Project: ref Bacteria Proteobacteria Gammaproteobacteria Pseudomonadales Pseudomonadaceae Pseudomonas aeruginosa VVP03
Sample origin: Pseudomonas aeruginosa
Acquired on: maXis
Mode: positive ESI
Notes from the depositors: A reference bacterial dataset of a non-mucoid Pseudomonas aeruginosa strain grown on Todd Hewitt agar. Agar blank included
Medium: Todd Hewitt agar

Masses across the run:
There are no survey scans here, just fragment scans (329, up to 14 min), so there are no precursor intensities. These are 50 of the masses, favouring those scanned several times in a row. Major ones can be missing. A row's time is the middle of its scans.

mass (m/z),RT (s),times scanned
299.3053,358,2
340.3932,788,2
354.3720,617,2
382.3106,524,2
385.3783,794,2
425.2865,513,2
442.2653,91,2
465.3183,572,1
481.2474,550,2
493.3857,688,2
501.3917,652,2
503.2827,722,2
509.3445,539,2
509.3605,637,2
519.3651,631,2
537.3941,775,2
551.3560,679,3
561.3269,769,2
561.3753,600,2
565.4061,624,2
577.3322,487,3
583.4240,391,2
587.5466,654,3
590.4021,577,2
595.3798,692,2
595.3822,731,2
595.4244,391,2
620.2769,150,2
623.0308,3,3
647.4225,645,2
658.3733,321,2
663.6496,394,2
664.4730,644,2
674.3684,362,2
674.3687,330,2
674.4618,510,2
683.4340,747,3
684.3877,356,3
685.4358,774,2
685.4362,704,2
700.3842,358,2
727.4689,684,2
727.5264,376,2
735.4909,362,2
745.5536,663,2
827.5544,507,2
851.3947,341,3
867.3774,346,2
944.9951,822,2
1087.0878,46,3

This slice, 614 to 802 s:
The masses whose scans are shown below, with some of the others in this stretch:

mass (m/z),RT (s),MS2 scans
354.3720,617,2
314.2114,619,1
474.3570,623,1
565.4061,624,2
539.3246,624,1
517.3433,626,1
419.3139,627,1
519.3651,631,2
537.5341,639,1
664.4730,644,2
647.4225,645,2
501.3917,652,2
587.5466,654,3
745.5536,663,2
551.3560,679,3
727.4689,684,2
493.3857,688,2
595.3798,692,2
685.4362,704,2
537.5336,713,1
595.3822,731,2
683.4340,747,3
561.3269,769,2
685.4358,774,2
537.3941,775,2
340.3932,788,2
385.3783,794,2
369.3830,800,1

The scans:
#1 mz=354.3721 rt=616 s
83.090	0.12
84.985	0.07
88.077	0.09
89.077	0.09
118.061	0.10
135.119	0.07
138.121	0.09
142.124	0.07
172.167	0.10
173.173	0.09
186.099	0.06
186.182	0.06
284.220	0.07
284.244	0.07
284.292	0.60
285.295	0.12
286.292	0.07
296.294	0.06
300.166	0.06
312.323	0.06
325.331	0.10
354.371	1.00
Best ion formula, uncertain: C23H48NO+.

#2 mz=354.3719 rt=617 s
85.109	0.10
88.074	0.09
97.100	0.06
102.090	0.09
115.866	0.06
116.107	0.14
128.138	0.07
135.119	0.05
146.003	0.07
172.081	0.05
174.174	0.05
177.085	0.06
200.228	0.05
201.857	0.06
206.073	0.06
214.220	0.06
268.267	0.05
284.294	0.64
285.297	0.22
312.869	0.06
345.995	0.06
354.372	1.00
Ion C23H48NO+, likely [M+H]+ of C23H47NO; structure open.
Structure candidates for C23H47NO [M+H]+, most likely first: amylamine-C18:0, CCCCCCCCCCCCCCCCCC(=O)NCCCCC: 0.06; N-(3-methylbutyl)octadecanamide, CCCCCCCCCCCCCCCCCC(=O)NCCC(C)C: 0.06; not listed: 0.88
Peak assignments: 354.372 C23H48NO+ (precursor); 284.294 C18H38NO+ loss of C5H10; 116.107 C6H14NO+; 102.090 C5H12NO+; 97.100 C7H13+

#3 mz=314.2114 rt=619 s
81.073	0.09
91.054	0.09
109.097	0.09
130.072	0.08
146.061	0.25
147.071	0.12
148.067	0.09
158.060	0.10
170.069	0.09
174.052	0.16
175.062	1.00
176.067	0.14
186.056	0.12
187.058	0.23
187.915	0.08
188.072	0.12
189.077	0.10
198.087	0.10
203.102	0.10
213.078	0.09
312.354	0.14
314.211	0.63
Ion C20H28NO2+, likely [M+H]+ of C20H27NO2; structure open. Class: Quinolines and derivatives.
Structure candidates for C20H27NO2 [M+H]+, most likely first: 1-hydroxy-2-[(Z)-undec-4-enyl]quinolin-4-one, CCCCCCC=CCCCc1cc(=O)c2ccccc2n1O: 0.15; 2-((Z)-undec-4'-enyl)-4-hydroxyquinoline N-oxide, CCCCCCC=CCCCc1cc(O)c2ccccc2[n+]1[O-]: 0.04; not listed: 0.81
Peak assignments: 314.211 C20H28NO2+ (precursor); 188.072 C11H10NO2+; 186.056 C11H8NO2+; 158.060 C10H8NO+; 146.061 C9H8NO+; 91.054 C7H7+

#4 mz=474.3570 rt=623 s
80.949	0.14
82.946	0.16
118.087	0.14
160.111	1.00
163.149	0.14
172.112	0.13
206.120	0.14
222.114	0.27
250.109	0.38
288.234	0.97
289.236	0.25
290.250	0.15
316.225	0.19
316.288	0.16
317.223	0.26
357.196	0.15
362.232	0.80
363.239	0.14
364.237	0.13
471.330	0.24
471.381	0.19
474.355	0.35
Best ion formula, uncertain: C29H48NO4+.
Peak assignments: 474.355 C29H48NO4+ (precursor); 362.232 C21H32NO4+; 316.225 C20H30NO2+; 290.250 C19H32NO+; 288.234 C19H30NO+; 250.109 C13H16NO4+; 222.114 C12H16NO3+; 172.112 C12H14N+; 163.149 C12H19+; 160.111 C11H14N+; 118.087 C5H12NO2+

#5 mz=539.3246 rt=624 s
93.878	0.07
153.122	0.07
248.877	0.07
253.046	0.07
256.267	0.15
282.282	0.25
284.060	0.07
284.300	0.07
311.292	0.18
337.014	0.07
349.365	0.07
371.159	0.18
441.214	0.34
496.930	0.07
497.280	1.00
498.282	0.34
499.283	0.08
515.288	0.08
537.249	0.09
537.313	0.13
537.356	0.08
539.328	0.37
Ion C31H49NaO4P+, likely [M+Na]+ of C31H49O4P; structure open. Class: Organic phosphoric acids and derivatives. This ion alone may not settle the call.
Peak assignments: 539.328 C31H49NaO4P+ (precursor); 497.280 C28H43NaO4P+ loss of C3H6; 441.214 C24H35NaO4P+ loss of C7H14

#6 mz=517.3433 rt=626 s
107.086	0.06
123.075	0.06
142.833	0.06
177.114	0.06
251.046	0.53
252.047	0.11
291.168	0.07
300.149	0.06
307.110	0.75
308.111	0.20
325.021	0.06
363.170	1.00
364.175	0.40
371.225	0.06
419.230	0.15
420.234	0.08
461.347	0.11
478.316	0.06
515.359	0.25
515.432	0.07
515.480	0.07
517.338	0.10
Appears at about the same time as scan 5, and the two masses fit one molecule, C31H49O4P, as [M+Na]+ there and [M+H]+ here. So this ion is probably C31H50O4P+.
Structure candidates for C31H49O4P [M+H]+, most likely first: CC(C)OP(=O)(Oc1ccc(C(C)(C)C)cc1C(C)(C)C)Oc1ccc(C(C)(C)C)cc1C(C)(C)C (in silico): 0.14; CCCOP(=O)(Oc1ccc(C(C)(C)C)cc1C(C)(C)C)Oc1ccc(C(C)(C)C)cc1C(C)(C)C (in silico): 0.06; not listed: 0.80
Peak assignments: 419.230 C24H36O4P+ loss of C7H14; 363.170 C20H28O4P+; 307.110 C16H20O4P+; 251.046 C12H12O4P+; 107.086 C8H11+

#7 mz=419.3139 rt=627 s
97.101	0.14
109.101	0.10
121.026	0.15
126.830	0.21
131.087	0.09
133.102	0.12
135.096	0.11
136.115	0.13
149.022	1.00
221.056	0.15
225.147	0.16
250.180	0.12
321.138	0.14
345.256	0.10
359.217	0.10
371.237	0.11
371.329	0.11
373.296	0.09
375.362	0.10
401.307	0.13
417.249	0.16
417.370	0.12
Best ion formula, uncertain: C26H43O4+. Much of the strong signal is not assigned to this ion.

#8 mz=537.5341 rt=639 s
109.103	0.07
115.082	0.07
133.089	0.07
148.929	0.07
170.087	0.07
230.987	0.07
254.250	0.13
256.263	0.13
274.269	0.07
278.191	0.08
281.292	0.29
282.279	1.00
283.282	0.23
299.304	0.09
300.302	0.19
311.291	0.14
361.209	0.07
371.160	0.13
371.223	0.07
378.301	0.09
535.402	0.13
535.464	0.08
Best ion formula, uncertain: C34H69N2O2+.
Structure candidates for C34H68N2O2 [M+H]+, most likely first: N-[2-(hexadecanoylamino)ethyl]hexadecanamide, CCCCCCCCCCCCCCCC(=O)NCCNC(=O)CCCCCCCCCCCCCCC: 0.20; 2-hexyl-N-[2-(2-hexyldecanoylamino)ethyl]decanamide, CCCCCCCCC(CCCCCC)C(=O)NCCNC(=O)C(CCCCCC)CCCCCCCC: 0.03; not listed: 0.77
Peak assignments: 299.304 C18H39N2O+; 282.279 C18H36NO+; 256.263 C16H34NO+; 254.250 C16H32NO+

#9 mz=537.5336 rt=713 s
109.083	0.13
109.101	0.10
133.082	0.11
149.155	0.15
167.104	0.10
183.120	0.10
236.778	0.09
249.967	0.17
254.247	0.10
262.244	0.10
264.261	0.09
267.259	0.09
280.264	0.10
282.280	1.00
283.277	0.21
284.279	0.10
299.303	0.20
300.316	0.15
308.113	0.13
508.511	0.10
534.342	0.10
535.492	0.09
Ion C34H69N2O2+, likely [M+H]+ of C34H68N2O2; structure open.
Structure candidates for C34H68N2O2 [M+H]+, most likely first: N-[2-(hexadecanoylamino)ethyl]hexadecanamide, CCCCCCCCCCCCCCCC(=O)NCCNC(=O)CCCCCCCCCCCCCCC: 0.38; 2-hexyl-N-[2-(2-hexyldecanoylamino)ethyl]decanamide, CCCCCCCCC(CCCCCC)C(=O)NCCNC(=O)C(CCCCCC)CCCCCCCC: 0.04; not listed: 0.58
Peak assignments: 508.511 C33H66NO2+ loss of CH3N; 299.303 C18H39N2O+; 283.277 C17H35N2O+; 282.280 C18H36NO+; 280.264 C18H34NO+; 254.247 C16H32NO+; 109.101 C8H13+

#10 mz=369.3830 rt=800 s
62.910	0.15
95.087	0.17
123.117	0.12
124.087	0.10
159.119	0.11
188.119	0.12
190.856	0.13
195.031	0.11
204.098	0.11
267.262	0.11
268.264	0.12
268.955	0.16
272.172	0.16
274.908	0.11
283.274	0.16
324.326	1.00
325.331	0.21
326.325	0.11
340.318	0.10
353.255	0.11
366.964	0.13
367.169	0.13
Best ion formula, uncertain: C23H49N2O+.

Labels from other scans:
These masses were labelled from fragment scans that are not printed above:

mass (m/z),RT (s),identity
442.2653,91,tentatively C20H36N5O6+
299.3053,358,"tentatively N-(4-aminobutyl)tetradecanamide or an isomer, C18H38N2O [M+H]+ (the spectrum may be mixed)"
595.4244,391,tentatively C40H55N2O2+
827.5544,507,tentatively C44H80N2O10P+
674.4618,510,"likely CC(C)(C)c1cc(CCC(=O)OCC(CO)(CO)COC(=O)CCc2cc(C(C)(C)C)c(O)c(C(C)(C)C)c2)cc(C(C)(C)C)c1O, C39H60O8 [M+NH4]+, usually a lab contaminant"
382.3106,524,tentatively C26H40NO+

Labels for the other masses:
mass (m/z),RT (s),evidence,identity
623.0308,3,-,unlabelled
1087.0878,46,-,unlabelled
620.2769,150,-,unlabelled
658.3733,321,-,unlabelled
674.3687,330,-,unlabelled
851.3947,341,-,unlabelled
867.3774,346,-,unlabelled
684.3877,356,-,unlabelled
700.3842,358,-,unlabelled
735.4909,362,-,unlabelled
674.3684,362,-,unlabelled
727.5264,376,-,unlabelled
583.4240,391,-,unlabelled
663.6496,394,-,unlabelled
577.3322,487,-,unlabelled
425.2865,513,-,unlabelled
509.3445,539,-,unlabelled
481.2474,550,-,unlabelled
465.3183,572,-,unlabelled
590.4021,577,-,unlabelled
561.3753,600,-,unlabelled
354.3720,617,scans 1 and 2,probably C23H47NO [M+H]+
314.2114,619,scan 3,probably C20H27NO2 [M+H]+
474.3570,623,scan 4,tentatively C29H48NO4+
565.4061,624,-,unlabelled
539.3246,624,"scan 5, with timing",probably [M+Na]+ of the molecule that gives 517.3433 (C31H49O4P)
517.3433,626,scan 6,probably C31H49O4P [M+H]+
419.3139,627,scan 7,tentatively C26H43O4+ (the spectrum may be mixed)
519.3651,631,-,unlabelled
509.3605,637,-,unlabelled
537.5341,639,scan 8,tentatively C34H69N2O2+
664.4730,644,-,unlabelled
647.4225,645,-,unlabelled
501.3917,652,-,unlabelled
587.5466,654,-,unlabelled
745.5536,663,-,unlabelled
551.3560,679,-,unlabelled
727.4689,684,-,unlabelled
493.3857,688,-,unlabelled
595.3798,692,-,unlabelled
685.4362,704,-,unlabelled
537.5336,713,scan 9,probably C34H68N2O2 [M+H]+
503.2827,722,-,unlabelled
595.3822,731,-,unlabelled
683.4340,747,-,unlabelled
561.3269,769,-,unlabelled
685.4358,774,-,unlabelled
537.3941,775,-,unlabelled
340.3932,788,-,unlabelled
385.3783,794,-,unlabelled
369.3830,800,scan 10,tentatively C23H49N2O+
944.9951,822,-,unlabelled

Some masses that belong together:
- At 626 s, 2 masses probably come from one molecule, C31H49O4P: 517.3433 [M+H]+ and 539.3246 [M+Na]+.